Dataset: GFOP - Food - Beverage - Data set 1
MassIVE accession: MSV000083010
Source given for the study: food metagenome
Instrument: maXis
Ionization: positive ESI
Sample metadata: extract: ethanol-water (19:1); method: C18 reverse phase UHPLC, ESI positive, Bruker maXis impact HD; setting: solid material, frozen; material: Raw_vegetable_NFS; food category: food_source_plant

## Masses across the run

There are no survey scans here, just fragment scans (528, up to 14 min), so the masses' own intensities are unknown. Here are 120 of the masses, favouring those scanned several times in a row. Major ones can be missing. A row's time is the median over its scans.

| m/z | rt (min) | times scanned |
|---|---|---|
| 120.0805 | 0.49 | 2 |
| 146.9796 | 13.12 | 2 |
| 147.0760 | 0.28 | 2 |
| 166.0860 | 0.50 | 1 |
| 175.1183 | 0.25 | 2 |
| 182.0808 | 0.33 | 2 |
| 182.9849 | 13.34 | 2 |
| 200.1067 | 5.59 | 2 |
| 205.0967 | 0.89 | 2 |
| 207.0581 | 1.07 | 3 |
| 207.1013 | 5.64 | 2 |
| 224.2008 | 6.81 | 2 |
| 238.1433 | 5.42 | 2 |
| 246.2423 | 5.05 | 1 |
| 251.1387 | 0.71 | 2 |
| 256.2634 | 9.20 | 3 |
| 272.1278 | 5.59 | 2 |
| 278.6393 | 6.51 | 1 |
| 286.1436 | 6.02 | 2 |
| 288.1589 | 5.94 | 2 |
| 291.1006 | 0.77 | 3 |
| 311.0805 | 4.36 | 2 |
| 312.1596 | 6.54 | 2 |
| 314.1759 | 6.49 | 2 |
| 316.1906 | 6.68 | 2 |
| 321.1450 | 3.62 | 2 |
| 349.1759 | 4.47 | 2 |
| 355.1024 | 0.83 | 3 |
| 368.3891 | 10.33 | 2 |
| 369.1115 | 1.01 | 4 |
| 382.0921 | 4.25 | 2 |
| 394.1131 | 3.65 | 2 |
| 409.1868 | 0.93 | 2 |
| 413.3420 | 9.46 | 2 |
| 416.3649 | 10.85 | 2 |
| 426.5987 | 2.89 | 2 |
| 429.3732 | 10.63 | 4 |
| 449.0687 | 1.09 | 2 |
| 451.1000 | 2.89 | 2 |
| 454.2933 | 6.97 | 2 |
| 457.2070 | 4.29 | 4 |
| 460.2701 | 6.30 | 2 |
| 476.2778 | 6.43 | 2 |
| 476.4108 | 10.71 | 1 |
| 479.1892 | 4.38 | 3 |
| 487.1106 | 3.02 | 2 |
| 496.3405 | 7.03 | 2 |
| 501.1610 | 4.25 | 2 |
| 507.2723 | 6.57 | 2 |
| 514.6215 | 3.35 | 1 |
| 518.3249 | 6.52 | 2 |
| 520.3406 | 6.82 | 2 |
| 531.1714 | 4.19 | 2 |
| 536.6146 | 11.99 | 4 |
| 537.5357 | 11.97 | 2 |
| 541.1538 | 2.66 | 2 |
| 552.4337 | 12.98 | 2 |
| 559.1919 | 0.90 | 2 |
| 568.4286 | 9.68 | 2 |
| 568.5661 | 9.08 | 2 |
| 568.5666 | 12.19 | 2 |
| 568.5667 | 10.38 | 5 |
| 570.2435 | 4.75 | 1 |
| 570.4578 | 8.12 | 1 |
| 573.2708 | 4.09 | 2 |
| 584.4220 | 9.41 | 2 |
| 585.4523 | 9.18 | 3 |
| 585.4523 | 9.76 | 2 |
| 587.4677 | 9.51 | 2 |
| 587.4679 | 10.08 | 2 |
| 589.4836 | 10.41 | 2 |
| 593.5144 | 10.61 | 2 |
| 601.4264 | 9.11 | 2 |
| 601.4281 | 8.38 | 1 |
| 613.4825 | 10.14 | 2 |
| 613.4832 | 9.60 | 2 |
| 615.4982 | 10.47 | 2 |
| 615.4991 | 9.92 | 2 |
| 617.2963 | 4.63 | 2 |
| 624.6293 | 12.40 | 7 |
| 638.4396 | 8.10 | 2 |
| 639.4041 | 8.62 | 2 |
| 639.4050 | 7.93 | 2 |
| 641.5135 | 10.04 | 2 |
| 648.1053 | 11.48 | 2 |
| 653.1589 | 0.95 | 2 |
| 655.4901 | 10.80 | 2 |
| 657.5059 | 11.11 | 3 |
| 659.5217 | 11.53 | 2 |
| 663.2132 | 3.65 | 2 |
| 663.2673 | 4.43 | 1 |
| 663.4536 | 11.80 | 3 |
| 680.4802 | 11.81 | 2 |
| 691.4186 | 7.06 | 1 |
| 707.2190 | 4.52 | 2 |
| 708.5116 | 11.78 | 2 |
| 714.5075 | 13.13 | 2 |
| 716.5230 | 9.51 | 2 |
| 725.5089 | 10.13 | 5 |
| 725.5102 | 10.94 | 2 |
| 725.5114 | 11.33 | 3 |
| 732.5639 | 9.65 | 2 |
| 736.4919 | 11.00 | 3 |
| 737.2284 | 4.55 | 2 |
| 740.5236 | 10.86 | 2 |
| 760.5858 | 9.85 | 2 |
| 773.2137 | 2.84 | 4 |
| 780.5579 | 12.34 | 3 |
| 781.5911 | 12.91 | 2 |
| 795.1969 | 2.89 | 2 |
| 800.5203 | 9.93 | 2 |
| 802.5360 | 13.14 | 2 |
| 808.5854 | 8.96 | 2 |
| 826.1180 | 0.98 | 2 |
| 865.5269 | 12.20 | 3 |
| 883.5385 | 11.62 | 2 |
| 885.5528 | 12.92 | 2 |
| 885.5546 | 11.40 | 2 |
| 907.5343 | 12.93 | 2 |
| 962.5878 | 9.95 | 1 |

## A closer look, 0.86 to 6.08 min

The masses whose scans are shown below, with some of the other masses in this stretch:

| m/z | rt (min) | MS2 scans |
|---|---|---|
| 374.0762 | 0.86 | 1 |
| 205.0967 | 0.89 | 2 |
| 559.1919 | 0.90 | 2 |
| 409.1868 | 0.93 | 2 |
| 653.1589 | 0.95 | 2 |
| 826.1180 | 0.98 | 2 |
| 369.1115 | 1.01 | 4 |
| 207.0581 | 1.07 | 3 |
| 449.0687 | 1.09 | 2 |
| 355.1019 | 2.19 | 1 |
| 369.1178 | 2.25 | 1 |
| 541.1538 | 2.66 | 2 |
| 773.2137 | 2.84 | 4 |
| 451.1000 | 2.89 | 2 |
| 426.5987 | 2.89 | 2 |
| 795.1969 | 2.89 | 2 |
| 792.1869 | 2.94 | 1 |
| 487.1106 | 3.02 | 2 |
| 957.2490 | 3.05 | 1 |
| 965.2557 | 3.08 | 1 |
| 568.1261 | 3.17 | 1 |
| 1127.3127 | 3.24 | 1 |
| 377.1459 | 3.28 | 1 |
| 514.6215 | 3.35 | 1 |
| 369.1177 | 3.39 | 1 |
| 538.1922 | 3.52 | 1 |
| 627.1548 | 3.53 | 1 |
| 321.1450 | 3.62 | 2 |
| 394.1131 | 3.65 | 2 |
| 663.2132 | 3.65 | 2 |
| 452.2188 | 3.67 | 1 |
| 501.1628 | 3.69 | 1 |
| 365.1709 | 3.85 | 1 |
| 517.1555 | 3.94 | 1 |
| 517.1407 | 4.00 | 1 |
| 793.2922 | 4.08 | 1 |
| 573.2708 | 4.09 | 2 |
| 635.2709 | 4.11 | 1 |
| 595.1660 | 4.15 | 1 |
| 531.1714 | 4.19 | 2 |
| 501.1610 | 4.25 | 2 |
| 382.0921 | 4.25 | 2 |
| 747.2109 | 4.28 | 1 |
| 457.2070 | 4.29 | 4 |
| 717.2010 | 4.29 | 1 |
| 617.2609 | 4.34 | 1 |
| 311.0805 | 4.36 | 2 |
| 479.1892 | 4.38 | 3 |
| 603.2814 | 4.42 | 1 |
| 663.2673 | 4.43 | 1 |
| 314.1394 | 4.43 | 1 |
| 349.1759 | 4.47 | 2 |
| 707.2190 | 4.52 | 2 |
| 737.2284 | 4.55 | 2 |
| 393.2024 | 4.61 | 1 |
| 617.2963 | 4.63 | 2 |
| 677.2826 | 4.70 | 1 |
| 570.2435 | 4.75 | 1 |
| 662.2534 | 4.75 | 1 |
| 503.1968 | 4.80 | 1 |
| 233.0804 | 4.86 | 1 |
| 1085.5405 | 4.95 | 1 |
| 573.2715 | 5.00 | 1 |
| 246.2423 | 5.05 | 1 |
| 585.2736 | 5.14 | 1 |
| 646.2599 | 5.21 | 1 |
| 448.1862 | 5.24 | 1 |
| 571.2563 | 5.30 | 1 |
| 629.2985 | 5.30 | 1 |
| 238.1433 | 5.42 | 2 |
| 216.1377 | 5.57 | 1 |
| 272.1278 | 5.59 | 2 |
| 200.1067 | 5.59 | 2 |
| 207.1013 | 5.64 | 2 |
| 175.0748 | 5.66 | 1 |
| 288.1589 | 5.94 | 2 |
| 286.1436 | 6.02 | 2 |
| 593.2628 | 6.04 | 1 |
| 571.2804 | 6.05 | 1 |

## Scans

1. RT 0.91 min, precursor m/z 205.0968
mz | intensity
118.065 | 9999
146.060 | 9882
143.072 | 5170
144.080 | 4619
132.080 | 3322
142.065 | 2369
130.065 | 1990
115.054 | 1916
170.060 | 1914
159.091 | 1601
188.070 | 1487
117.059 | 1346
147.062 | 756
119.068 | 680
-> [M+H]+ of Tryptophan (C11H12N2O2); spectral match. NC(Cc1c[nH]c2ccccc12)C(=O)O.
Peaks:
- 115.054 C9H7+ (loss of C2H6N2O2)
- 118.065 C8H8N+ from *c1c[nH]c2ccccc12
- 130.065 C9H8N+ indolylmethyl (quinolinium)
- 132.080 C9H10N+ from *Cc1c[nH]c2ccccc12
- 142.065 C10H8N+ (loss of CH5NO2)
- 143.072 C10H9N+•
- 144.080 C10H10N+ (loss of CH3NO2)
- 146.060 C9H8NO+ (loss of C2H5NO)
- 159.091 C10H11N2+ tryptophan immonium
- 170.060 C11H8NO+ (loss of H2O + NH3)
- 188.070 C11H10NO2+ (loss of NH3)

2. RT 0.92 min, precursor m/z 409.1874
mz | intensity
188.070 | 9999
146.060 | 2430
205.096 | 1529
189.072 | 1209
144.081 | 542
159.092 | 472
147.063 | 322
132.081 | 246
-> Appears at about the same time as scan 1, and together they fit one molecule, C11H12N2O2, as [M+H]+ there and [2M+H]+ here. So this ion is probably C22H25N4O4+.
Peaks:
- 144.081 C10H10N+
- 146.060 C9H8NO+
- 159.092 C10H11N2+
- 188.070 C11H10NO2+
- 205.096 C11H13N2O2+

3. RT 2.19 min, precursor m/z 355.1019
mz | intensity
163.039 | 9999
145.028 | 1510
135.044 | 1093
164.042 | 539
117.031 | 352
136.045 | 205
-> Chlorogenic Acid, C16H18O9, [M+H]+, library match (level 2). SMILES O=C(C=Cc1ccc(O)c(O)c1)OC1CC(O)(C(=O)O)CC(O)C1O The isomer Cryptochlorogenic acid (O=C(C=Cc1ccc(O)c(O)c1)OC1C(O)CC(O)(C(=O)O)CC1O) fits about as well. (Organic oxygen compounds / Organooxygen compounds).
Peaks:
- 135.044 C8H7O2+
- 145.028 C9H5O2+
- 163.039 C9H7O3+ (loss of C7H12O6)

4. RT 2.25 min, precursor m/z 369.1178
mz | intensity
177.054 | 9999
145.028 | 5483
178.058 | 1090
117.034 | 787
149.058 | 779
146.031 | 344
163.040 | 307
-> [M+H]+ of C17H20O9: 3-O-Feruloylquinic acid, COc1cc(C=CC(=O)OC2CC(O)(C(=O)O)CC(O)C2O)ccc1O, or an isomer much like it. (p = 0.97). Likely class: Organooxygen compounds.
Chance of each structure for C17H20O9 [M+H]+:
- 3-O-Feruloylquinic acid, COc1cc(C=CC(=O)OC2CC(O)(C(=O)O)CC(O)C2O)ccc1O: 0.35
- COc1ccc(C=CC(=O)OC2CC(O)(C(=O)O)CC(O)C2O)cc1O: 0.08
- 4-Feruloylquinic acid, COc1cc(C=CC(=O)OC2C(O)CC(O)(C(=O)O)CC2O)ccc1O: 0.04
- none of these: 0.53
Peaks:
- 117.034 C8H5O+
- 145.028 C9H5O2+
- 177.054 C10H9O3+ (loss of C7H12O6)

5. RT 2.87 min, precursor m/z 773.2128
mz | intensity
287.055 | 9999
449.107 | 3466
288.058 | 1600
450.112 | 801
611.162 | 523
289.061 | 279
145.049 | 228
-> Ion formula C33H41O21+; adduct and structure open. (p = 1.00). Likely class: Flavonoids.
Peaks:
- 287.055 C15H11O6+
- 449.107 C21H21O11+
- 611.162 C27H31O16+ (loss of C6H10O5)

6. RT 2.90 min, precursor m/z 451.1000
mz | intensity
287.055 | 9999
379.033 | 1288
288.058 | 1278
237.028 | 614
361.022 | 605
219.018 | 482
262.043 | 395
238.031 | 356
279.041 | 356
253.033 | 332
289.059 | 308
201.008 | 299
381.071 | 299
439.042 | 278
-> Best ion formula, uncertain: C24H19O9+. Possibly formed in the source. (p = 0.67).
Peaks:
- 287.055 C15H11O6+ (loss of C9H8O3)

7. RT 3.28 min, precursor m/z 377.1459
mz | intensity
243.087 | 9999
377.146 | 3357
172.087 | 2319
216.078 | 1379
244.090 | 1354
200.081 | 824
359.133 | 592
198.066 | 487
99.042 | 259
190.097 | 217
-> Level 2: Riboflavin | C17H20N4O6 | [M+H]+ | Cc1cc2nc3c(O)nc(=O)nc-3n(CC(O)C(O)C(O)CO)c2cc1C. Belongs to Organoheterocyclic compounds > Pteridines and derivatives.
Peaks:
- 172.087 C10H10N3+
- 198.066 C11H8N3O+ (loss of C6H13NO5)
- 200.081 C11H10N3O+ (loss of C6H11NO5)
- 359.133 C17H19N4O5+ (loss of H2O)
- 377.146 C17H21N4O6+ precursor

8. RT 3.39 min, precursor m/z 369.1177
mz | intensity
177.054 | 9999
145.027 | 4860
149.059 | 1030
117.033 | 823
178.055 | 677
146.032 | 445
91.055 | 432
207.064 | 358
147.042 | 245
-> [M+H]+ of C17H20O9: 3-O-Feruloylquinic acid, COc1cc(C=CC(=O)OC2CC(O)(C(=O)O)CC(O)C2O)ccc1O, or an isomer much like it. (p = 0.95). Likely class: Organooxygen compounds.
Chance of each structure for C17H20O9 [M+H]+:
- 3-O-Feruloylquinic acid, COc1cc(C=CC(=O)OC2CC(O)(C(=O)O)CC(O)C2O)ccc1O: 0.36
- COc1ccc(C=CC(=O)OC2CC(O)(C(=O)O)CC(O)C2O)cc1O: 0.08
- 4-Feruloylquinic acid, COc1cc(C=CC(=O)OC2C(O)CC(O)(C(=O)O)CC2O)ccc1O: 0.04
- none of these: 0.52
Peaks:
- 117.033 C8H5O+
- 145.027 C9H5O2+
- 149.059 C9H9O2+
- 177.054 C10H9O3+ (loss of C7H12O6)

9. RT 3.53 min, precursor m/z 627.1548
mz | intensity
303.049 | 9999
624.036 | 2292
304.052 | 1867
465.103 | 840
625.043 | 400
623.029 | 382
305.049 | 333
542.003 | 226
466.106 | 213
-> Ion formula C27H31O17+; adduct and structure open. (p = 0.99). Likely class: Flavonoids.
Chance of each structure:
- Delphinidin 3,5-diglucoside, OCC1OC(Oc2cc3c(OC4OC(CO)C(O)C(O)C4O)cc(O)cc3[o+]c2-c2cc(O)c(O)c(O)c2)C(O)C(O)C1O as [M]+: 0.18
- q-Gal-glu, O=c1c(OC2OC(CO)C(O)C(O)C2O)c(-c2ccc(O)c(O)c2)oc2cc(OC3OC(CO)C(O)C(O)C3O)cc(O)c12 as [M+H]+: 0.08
- none of these: 0.74
Peaks:
- 303.049 C15H11O7+
- 465.103 C21H21O12+ (loss of C6H10O5)

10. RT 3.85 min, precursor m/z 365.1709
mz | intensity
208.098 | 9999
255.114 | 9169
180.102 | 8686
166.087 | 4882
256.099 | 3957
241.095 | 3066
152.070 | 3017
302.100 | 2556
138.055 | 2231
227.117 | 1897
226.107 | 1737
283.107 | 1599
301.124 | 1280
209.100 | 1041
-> Best ion formula, uncertain: C18H25N2O6+. (p = 0.55).
Peaks:
- 138.055 C7H8NO2+
- 152.070 C8H10NO2+
- 166.087 C9H12NO2+ (loss of C9H13NO4)
- 180.102 C10H14NO2+ (loss of C8H11NO4)
- 208.098 C11H14NO3+ (loss of C7H11NO3)
- 226.107 C11H16NO4+ (loss of C7H9NO2)
- 227.117 C14H15N2O+ (loss of C4H10O5)
- 241.095 C11H15NO5+•
- 255.114 C15H15N2O2+
- 283.107 C16H15N2O3+
- 302.100 C16H16NO5+

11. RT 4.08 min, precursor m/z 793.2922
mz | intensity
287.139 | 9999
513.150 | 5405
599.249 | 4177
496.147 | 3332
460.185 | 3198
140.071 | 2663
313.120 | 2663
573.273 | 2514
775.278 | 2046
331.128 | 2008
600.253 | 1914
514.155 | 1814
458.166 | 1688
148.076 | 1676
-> Losses from the precursor: H2O to 775.278. Low-mass fragments fit 140.071 C7H10NO2+.

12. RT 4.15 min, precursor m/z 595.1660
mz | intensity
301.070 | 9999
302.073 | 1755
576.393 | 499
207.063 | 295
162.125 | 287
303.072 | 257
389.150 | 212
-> Ion formula C27H31O15+; adduct and structure open. (p = 1.00).
Chance of each structure:
- COc1cc(OC2OC(COC3OCC(O)C(O)C3O)C(O)C(O)C2O)c2c(-c3ccc(O)c(O)c3)cc(=O)oc2c1 as [M+H]+: 0.12
- Peonidin 3-O-sambubioside, COc1cc(-c2[o+]c3cc(O)cc(O)c3cc2OC2OC(CO)C(O)C(O)C2OC2OCC(O)C(O)C2O)ccc1O as [M]+: 0.09
- 3'-Methoxyapiin, COc1cc(-c2cc(=O)c3c(O)cc(OC4OC(CO)C(O)C(O)C4OC4OCC(O)(CO)C4O)cc3o2)ccc1O as [M+H]+: 0.04
- none of these: 0.75
Peaks:
- 301.070 C16H13O6+

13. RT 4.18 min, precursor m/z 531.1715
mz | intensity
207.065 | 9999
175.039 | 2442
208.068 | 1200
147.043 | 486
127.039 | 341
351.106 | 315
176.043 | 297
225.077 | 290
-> Ion formula C23H31O14+; adduct and structure open. (p = 1.00). Likely class: Cinnamic acids and derivatives.
Peaks:
- 147.043 C9H7O2+
- 175.039 C10H7O3+
- 207.065 C11H11O4+

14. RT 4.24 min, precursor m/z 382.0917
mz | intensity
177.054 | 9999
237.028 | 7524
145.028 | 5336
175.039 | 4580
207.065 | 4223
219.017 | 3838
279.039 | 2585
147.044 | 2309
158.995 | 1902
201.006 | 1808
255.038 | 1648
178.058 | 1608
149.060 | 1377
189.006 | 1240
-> Ranked ion formulas (unconfirmed): C12H20N3O9S+, score 0.17.

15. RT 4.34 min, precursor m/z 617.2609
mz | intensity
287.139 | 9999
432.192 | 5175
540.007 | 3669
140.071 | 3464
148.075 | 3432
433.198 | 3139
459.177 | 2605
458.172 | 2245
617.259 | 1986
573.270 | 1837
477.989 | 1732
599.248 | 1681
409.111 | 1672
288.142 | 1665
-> Likely formula C33H36N4O8 ([M+H]+, ion C33H37N4O8+). (p = 0.89). Likely class: Tetrapyrroles and derivatives.
Peaks:
- 140.071 C7H10NO2+
- 148.075 C9H10NO+
- 287.139 C16H19N2O3+
- 432.192 C25H26N3O4+ (loss of C8H11NO4)
- 573.270 C32H37N4O6+ (loss of CO2)
- 599.248 C33H35N4O7+ (loss of H2O)
- 617.259 C33H37N4O8+ precursor

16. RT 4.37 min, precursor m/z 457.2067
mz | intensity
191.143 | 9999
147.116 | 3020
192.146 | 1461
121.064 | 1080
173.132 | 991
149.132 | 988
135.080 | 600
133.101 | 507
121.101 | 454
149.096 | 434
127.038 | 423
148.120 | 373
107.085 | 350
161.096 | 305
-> Ion formula C22H33O10+; adduct and structure open. (p = 0.94).
Peaks:
- 121.064 C8H9O+
- 121.101 C9H13+
- 127.038 C6H7O3+
- 133.101 C10H13+
- 135.080 C9H11O+
- 147.116 C11H15+
- 149.096 C10H13O+
- 149.132 C11H17+
- 173.132 C13H17+
- 191.143 C13H19O+

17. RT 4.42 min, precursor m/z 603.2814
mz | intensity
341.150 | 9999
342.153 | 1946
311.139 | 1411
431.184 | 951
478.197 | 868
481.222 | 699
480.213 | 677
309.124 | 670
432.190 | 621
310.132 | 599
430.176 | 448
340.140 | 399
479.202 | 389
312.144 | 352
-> Best ion formula, uncertain: C33H39N4O7+. (p = 0.52).
Peaks:
- 309.124 C18H17N2O3+
- 310.132 C21H16N3+
- 311.139 C18H19N2O3+
- 341.150 C19H21N2O4+
- 430.176 C25H24N3O4+ (loss of C8H15NO3)
- 431.184 C27H27O5+ (loss of C6H12N4O2)
- 432.190 C25H26N3O4+ (loss of C8H13NO3)
- 478.197 C26H28N3O6+ (loss of C7H11NO)

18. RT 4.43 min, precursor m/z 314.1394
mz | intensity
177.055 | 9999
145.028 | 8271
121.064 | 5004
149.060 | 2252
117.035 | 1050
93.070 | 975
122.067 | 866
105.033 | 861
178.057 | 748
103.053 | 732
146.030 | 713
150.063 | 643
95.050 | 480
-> Level 2: feruloyltyramine | C18H19NO4 | [M+H]+ | COc1cc(C=CC(=O)NCCc2ccc(O)cc2)ccc1O.
Peaks:
- 93.070 C7H9+
- 95.050 C6H7O+ from *c1ccc(O)cc1
- 103.053 C8H7+
- 121.064 C8H9O+ from *CCc1ccc(O)cc1
- 145.028 C9H5O2+ (loss of C9H15NO2)
- 149.060 C9H9O2+ from *C=Cc1ccc(O)c(OC)c1
- 177.055 C10H9O3+ feruloyl acylium

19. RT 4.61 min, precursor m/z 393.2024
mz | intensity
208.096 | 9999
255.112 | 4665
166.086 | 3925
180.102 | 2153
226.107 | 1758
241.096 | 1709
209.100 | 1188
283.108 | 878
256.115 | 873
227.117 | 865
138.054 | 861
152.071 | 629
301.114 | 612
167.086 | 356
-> Low-mass fragments fit 152.071 C8H10NO2+.

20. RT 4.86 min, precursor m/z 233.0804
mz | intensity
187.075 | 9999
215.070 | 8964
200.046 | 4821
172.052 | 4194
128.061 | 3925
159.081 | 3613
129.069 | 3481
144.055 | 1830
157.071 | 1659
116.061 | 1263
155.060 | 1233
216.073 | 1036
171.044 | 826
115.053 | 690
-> Ion formula C13H13O4+; adduct and structure open. (p = 1.00).
Peaks:
- 115.053 C9H7+ (loss of C4H6O4)
- 116.061 C9H8+•
- 128.061 C10H8+•
- 129.069 C10H9+ (loss of C3H4O4)
- 159.081 C11H11O+ (loss of C2H2O3)
- 171.044 C11H7O2+ (loss of C2H6O2)
- 172.052 C11H8O2+•
- 187.075 C12H11O2+ (loss of CH2O2)
- 200.046 C12H8O3+•
- 215.070 C13H11O3+ (loss of H2O)

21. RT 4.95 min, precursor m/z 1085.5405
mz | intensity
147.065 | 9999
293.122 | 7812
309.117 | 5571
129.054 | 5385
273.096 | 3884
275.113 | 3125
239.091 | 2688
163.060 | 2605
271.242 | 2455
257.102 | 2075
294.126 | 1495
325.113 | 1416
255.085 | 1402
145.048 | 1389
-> C50H84O25, seen as [M+H]+. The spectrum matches Capsianoside ii, C(O)C1OC(OC(C)(C=C)CCC=C(C)CCC=C(C)CCC=C(C)COC2OC(C)C(O)C(OC3OC(COC4OC(C)C(O)C(O)C4O)C(O)C(O)C3O)C2O)C(OC2OC(CO)C(O)C(O)C2O)C(O)C1O (MSI level 2). Stereochemistry is not determined.
Peaks:
- 129.054 C6H9O3+
- 147.065 C6H11O4+
- 163.060 C6H11O5+
- 239.091 C12H15O5+
- 255.085 C12H15O6+
- 257.102 C12H17O6+
- 271.242 C20H31+
- 273.096 C12H17O7+
- 275.113 C12H19O7+
- 293.122 C12H21O8+
- 309.117 C12H21O9+
- 325.113 C12H21O10+

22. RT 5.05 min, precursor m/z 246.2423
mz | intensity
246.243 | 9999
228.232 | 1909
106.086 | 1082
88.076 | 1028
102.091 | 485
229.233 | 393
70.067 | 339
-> Ion formula C14H32NO2+; adduct and structure open. (p = 1.00).
Peaks:
- 228.232 C14H30NO+ (loss of H2O)
- 246.243 C14H32NO2+ precursor

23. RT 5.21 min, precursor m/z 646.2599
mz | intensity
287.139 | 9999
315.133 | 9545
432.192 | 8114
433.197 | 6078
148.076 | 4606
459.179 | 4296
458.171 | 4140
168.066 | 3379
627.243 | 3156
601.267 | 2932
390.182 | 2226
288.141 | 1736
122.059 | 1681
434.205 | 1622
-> Low-mass fragments fit 168.066 C8H10NO3+. Ranked ion formulas (unconfirmed): C31H40N3O12+, score 0.25.

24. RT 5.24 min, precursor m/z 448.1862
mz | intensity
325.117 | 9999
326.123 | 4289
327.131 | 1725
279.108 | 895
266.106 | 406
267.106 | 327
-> Ranked ion formulas (unconfirmed): C16H34NO11S+, score 0.17.

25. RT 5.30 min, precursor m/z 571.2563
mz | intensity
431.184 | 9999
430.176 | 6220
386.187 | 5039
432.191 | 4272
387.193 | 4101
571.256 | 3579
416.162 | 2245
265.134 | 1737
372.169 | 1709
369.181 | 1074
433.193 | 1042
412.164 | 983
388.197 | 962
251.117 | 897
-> Best ion formula, uncertain: C32H35N4O6+. (p = 0.62).
Peaks:
- 251.117 C16H15N2O+
- 265.134 C17H17N2O+
- 369.181 C21H25N2O4+
- 372.169 C23H22N3O2+ (loss of C9H13NO4)
- 386.187 C24H24N3O2+ (loss of C8H11NO4)
- 412.164 C25H22N3O3+ (loss of C7H13NO3)
- 430.176 C25H24N3O4+ (loss of C7H11NO2)
- 431.184 C27H27O5+ (loss of C5H8N4O)
- 432.191 C25H26N3O4+ (loss of C7H9NO2)
- 571.256 C32H35N4O6+ precursor

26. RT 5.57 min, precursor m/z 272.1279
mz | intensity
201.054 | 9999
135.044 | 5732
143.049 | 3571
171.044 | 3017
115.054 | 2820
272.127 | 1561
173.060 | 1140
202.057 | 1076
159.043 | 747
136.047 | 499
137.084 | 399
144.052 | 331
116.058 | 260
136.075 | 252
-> [M+H]+ of Piperyline (C16H17NO3); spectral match. O=C(C=CC=Cc1ccc2c(c1)OCO2)N1CCCC1. Compound class: Organoheterocyclic compounds / Benzodioxoles.
Peaks:
- 115.054 C9H7+ (loss of C7H11NO3)
- 135.044 C8H7O2+ (loss of C8H11NO)
- 136.075 C8H10NO+ (loss of C8H8O2)
- 143.049 C10H7O+ (loss of C6H11NO2)
- 159.043 C10H7O2+ (loss of C6H11NO)
- 171.044 C11H7O2+ (loss of C5H11NO)
- 173.060 C11H9O2+ from *C=CC=Cc1ccc2c(c1)OCO2
- 201.054 C12H9O3+ from *C(=O)C=CC=Cc1ccc2c(c1)OCO2
- 272.127 C16H18NO3+ precursor

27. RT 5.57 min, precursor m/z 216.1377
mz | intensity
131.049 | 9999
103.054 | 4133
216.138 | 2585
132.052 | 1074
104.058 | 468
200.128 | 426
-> Ion formula C14H18NO+; adduct and structure open. (p = 1.00). Likely class: Cinnamic acids and derivatives.
Peaks:
- 103.054 C8H7+ (loss of C6H11NO)
- 131.049 C9H7O+ (loss of C5H11N)
- 216.138 C14H18NO+ precursor

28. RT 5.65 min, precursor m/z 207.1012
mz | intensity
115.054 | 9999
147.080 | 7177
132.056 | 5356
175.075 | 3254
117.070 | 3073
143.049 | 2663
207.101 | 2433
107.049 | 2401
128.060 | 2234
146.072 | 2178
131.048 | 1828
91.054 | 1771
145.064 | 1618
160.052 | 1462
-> Ion formula C12H15O3+; adduct and structure open. (p = 1.00).
Peaks:
- 91.054 C7H7+ (loss of C5H8O3)
- 107.049 C7H7O+ (loss of C5H8O2)
- 115.054 C9H7+ (loss of C3H8O3)
- 117.070 C9H9+ (loss of C3H6O3)
- 131.048 C9H7O+ (loss of C3H8O2)
- 132.056 C9H8O+•
- 143.049 C10H7O+
- 145.064 C10H9O+ (loss of C2H6O2)
- 146.072 C10H10O+•
- 147.080 C10H11O+ (loss of C2H4O2)
- 160.052 C10H8O2+•
- 175.075 C11H11O2+ (loss of CH4O)
- 207.101 C12H15O3+ precursor

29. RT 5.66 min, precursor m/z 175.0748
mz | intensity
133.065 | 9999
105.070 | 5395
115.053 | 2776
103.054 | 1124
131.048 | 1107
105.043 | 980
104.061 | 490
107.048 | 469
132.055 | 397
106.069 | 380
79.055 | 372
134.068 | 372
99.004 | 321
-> Ion formula C11H11O2+; adduct and structure open. (p = 1.00).
Chance of each structure for C11H12O3 [M+H-H2O]+:
- [4-[(1S)-1-hydroxyprop-2-enyl]phenyl] acetate, C=CC(O)c1ccc(OC(C)=O)cc1: 0.18
- none of these: 0.82
Peaks:
- 103.054 C8H7+ (loss of C3H4O2)
- 105.070 C8H9+ (loss of C3H2O2)
- 115.053 C9H7+ (loss of C2H4O2)
- 131.048 C9H7O+ (loss of C2H4O)
- 133.065 C9H9O+ (loss of C2H2O)

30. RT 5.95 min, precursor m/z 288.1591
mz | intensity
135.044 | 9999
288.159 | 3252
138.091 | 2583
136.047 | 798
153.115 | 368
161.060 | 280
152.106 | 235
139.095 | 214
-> Putatively Piperanine (C17H21NO3, [M+H]+): O=C(C=CCCc1ccc2c(c1)OCO2)N1CCCCC1. Class: Benzodioxoles.
Peaks:
- 135.044 C8H7O2+ methylenedioxybenzyl or methoxybenzoyl
- 138.091 C8H12NO+ from *C=CC(=O)N1CCCCC1
- 152.106 C9H14NO+ from *CC=CC(=O)N1CCCCC1
- 161.060 C10H9O2+ (loss of C7H13NO)
- 288.159 C17H22NO3+ precursor

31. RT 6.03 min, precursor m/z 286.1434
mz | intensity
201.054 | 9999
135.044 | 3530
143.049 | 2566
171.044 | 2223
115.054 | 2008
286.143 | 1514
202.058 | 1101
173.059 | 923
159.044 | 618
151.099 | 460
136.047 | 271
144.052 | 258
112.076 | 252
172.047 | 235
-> [M+H]+ of Piperine (C17H19NO3); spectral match. O=C(C=CC=Cc1ccc2c(c1)OCO2)N1CCCCC1.
Peaks:
- 112.076 C6H10NO+ from *C(=O)N1CCCCC1
- 115.054 C9H7+ (loss of C8H13NO3)
- 135.044 C8H7O2+ (loss of C9H13NO)
- 143.049 C10H7O+ (loss of C7H13NO2)
- 159.044 C10H7O2+ (loss of C7H13NO)
- 171.044 C11H7O2+ (loss of C6H13NO)
- 173.059 C11H9O2+ from *C=CC=Cc1ccc2c(c1)OCO2
- 201.054 C12H9O3+ from *C(=O)C=CC=Cc1ccc2c(c1)OCO2
- 286.143 C17H20NO3+ precursor

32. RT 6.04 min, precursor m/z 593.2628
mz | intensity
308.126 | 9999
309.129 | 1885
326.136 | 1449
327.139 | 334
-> Comes out with scan 31, and the two masses fit one molecule, C17H19NO3, as [M+H]+ there and [2M+Na]+ here. The ion is then C34H38N2NaO6+.
Peaks:
- 326.136 C17H21NNaO4+

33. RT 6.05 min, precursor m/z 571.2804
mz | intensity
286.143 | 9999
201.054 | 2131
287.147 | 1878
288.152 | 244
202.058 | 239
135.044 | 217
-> Comes out with scan 31, and the two masses fit one molecule, C17H19NO3, as [M+H]+ there and [2M+H]+ here. The ion is then C34H39N2O6+.
Peaks:
- 201.054 C12H9O3+
- 286.143 C17H20NO3+

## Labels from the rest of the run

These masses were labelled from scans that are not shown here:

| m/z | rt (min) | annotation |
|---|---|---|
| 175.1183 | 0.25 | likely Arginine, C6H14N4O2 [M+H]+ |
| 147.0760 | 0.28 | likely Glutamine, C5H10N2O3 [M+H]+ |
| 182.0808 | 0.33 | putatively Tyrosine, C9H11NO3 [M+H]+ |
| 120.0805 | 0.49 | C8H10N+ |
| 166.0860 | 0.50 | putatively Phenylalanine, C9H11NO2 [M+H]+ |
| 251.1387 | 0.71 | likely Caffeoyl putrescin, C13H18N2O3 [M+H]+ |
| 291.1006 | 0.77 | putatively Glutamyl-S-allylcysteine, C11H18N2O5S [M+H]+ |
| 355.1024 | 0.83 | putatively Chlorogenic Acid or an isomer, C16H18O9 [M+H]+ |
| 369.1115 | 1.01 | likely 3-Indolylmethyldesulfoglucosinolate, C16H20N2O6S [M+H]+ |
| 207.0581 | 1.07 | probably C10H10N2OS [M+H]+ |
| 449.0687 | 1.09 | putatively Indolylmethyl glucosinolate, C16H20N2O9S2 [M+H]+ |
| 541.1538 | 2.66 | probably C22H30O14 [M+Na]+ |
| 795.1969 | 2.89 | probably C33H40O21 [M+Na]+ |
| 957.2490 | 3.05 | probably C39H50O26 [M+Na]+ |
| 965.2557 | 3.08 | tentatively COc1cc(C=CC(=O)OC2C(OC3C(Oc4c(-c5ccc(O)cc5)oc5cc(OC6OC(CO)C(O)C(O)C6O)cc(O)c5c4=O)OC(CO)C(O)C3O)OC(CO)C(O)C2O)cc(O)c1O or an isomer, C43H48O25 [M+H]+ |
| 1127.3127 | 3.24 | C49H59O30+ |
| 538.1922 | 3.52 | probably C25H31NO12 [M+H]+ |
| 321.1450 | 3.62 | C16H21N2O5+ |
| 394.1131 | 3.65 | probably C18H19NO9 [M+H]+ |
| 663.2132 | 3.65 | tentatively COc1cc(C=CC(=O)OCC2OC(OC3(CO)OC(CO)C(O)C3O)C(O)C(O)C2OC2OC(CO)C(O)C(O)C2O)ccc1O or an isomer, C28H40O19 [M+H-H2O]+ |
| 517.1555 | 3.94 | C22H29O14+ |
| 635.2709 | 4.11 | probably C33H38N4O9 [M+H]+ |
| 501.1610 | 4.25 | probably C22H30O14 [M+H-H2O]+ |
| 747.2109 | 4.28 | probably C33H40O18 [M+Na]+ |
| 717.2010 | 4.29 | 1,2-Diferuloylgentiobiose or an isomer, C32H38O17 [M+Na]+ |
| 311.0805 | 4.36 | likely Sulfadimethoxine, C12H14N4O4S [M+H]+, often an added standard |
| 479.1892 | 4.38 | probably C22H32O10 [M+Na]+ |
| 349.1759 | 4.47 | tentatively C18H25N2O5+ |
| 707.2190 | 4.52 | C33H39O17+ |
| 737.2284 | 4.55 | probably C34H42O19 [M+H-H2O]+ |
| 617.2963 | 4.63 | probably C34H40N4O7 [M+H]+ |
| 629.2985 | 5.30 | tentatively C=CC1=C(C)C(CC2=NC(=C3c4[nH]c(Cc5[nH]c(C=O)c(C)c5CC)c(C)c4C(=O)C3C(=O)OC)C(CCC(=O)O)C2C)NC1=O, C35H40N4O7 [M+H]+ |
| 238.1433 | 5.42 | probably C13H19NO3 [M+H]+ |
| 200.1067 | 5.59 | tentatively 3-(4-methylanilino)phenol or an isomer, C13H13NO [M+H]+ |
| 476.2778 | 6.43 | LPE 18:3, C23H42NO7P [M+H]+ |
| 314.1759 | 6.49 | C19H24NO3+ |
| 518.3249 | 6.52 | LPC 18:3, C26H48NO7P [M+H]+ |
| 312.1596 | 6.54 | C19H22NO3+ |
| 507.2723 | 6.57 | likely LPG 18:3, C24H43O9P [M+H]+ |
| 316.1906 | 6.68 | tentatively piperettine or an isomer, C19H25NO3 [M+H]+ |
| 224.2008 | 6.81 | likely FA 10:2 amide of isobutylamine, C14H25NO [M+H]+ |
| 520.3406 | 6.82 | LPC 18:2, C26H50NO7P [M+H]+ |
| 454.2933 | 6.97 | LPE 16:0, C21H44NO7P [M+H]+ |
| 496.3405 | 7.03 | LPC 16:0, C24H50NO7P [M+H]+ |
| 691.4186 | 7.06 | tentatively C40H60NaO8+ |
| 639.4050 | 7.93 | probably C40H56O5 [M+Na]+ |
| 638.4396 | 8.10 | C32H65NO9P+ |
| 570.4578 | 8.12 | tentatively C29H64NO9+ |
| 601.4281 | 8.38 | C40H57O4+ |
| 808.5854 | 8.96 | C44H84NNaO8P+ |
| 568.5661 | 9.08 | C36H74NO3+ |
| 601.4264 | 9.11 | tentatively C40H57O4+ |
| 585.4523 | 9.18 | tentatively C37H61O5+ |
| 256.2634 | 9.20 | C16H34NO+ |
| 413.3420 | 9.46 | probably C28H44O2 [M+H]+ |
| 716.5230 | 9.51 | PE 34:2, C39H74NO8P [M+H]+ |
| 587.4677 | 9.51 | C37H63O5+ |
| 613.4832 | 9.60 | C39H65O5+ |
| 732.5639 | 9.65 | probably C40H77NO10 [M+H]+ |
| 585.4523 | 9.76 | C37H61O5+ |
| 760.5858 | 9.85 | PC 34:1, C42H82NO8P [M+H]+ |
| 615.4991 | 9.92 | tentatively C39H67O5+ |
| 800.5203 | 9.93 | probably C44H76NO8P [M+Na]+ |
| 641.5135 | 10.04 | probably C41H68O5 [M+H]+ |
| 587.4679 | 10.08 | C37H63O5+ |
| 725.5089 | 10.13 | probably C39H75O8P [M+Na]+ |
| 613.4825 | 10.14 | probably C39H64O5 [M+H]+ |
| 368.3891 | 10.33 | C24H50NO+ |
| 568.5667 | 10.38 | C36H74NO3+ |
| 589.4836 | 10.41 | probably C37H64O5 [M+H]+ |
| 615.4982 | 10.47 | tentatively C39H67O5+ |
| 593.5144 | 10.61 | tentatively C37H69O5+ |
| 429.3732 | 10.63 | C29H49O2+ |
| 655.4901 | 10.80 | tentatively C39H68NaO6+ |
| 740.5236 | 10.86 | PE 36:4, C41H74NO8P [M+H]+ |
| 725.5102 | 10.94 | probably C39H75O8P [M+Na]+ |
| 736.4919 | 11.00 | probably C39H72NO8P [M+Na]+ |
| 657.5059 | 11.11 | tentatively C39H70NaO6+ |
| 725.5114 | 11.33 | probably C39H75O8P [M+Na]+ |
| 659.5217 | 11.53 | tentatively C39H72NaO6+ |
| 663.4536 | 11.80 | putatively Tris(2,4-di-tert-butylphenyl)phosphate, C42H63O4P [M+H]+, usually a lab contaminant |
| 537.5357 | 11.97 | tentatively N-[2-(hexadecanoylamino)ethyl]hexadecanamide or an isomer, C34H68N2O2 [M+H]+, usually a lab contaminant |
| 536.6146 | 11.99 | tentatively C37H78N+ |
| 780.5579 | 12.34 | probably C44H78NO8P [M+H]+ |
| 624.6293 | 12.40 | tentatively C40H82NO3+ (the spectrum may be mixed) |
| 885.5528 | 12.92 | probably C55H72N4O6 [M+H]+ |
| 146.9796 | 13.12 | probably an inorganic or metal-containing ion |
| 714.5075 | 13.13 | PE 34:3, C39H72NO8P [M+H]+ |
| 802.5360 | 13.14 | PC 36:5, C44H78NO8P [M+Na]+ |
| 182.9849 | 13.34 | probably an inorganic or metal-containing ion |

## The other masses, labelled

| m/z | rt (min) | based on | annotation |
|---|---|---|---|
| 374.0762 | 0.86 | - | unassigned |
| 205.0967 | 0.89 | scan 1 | putatively Tryptophan, C11H12N2O2 [M+H]+ |
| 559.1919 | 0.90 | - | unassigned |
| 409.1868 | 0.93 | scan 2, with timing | probably [2M+H]+ of the molecule that gives 205.0967 (putatively Tryptophan) |
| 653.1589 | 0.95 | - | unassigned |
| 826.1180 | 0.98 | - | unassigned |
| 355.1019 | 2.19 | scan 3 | putatively Chlorogenic Acid or an isomer, C16H18O9 [M+H]+ |
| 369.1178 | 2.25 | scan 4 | 3-O-Feruloylquinic acid or an isomer, C17H20O9 [M+H]+ |
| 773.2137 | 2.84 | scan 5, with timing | probably [M+H]+ of the molecule that gives 795.1969 (C33H40O21) |
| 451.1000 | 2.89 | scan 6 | tentatively C24H19O9+ |
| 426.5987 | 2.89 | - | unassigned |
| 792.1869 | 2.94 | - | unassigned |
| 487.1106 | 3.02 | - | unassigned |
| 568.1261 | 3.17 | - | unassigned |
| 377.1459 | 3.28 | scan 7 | putatively Riboflavin, C17H20N4O6 [M+H]+ |
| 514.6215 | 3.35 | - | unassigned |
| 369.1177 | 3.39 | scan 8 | 3-O-Feruloylquinic acid or an isomer, C17H20O9 [M+H]+ |
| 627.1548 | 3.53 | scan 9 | C27H31O17+ |
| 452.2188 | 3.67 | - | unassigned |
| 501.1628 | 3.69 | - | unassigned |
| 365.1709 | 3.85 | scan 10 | tentatively C18H25N2O6+ |
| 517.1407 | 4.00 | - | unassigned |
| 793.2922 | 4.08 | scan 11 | unassigned |
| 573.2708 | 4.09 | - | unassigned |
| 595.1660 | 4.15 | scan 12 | C27H31O15+ |
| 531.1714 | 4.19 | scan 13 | C23H31O14+ |
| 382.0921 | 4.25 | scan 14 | unassigned |
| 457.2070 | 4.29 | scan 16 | C22H33O10+ |
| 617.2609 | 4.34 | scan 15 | probably C33H36N4O8 [M+H]+ |
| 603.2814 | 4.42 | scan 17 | tentatively C33H39N4O7+ |
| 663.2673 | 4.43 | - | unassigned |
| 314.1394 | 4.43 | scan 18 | putatively feruloyltyramine, C18H19NO4 [M+H]+ |
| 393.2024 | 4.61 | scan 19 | unassigned |
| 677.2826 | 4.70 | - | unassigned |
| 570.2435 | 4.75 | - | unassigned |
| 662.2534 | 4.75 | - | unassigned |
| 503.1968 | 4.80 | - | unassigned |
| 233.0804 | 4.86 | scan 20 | C13H13O4+ |
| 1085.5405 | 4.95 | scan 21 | putatively Capsianoside ii or an isomer, C50H84O25 [M+H]+ |
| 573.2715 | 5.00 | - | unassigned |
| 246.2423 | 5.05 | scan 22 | C14H32NO2+ |
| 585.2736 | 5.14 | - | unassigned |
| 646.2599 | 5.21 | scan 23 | unassigned |
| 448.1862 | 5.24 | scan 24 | unassigned |
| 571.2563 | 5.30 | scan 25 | tentatively C32H35N4O6+ |
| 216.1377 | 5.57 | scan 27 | C14H18NO+ |
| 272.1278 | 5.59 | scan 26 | putatively Piperyline, C16H17NO3 [M+H]+ |
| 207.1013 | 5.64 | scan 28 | C12H15O3+ |
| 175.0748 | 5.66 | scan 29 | C11H11O2+ |
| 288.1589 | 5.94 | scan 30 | putatively Piperanine, C17H21NO3 [M+H]+ |
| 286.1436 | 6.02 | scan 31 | putatively Piperine, C17H19NO3 [M+H]+ |
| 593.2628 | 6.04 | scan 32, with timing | probably [2M+Na]+ of the molecule that gives 286.1436 (putatively Piperine) |
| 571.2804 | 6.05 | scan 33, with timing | probably [2M+H]+ of the molecule that gives 286.1436 (putatively Piperine) |
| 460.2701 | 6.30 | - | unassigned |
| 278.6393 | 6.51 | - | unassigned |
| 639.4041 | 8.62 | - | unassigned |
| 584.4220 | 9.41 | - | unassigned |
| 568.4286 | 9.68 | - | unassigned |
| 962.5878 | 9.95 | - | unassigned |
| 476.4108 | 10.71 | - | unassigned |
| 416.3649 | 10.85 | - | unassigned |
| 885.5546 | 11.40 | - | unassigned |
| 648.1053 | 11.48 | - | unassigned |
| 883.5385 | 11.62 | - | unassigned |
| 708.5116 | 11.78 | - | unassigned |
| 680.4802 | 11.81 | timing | probably [M+NH4]+ of the molecule that gives 663.4536 (putatively Tris(2,4-di-tert-butylphenyl)phosphate), usually a lab contaminant |
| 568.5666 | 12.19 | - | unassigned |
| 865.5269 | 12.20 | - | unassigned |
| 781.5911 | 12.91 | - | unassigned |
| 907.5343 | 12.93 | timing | probably [M+Na]+ of the molecule that gives 885.5528 (C55H72N4O6) |
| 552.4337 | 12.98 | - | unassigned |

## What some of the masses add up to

- At 0.89 min, 2 masses probably come from one molecule, putatively Tryptophan (C11H12N2O2): 205.0967 [M+H]+ and 409.1868 [2M+H]+.
- At 2.89 min, 2 masses probably come from one molecule, C33H40O21: 795.1969 [M+Na]+ and 773.2137 [M+H]+.
- At 6.02 min, 3 masses probably come from one molecule, putatively Piperine (C17H19NO3): 286.1436 [M+H]+, 571.2804 [2M+H]+ and 593.2628 [2M+Na]+.
- At 11.80 min, 2 masses probably come from one molecule, putatively Tris(2,4-di-tert-butylphenyl)phosphate (C42H63O4P), usually a lab contaminant: 663.4536 [M+H]+ and 680.4802 [M+NH4]+.
- At 12.92 min, 2 masses probably come from one molecule, C55H72N4O6: 885.5528 [M+H]+ and 907.5343 [M+Na]+.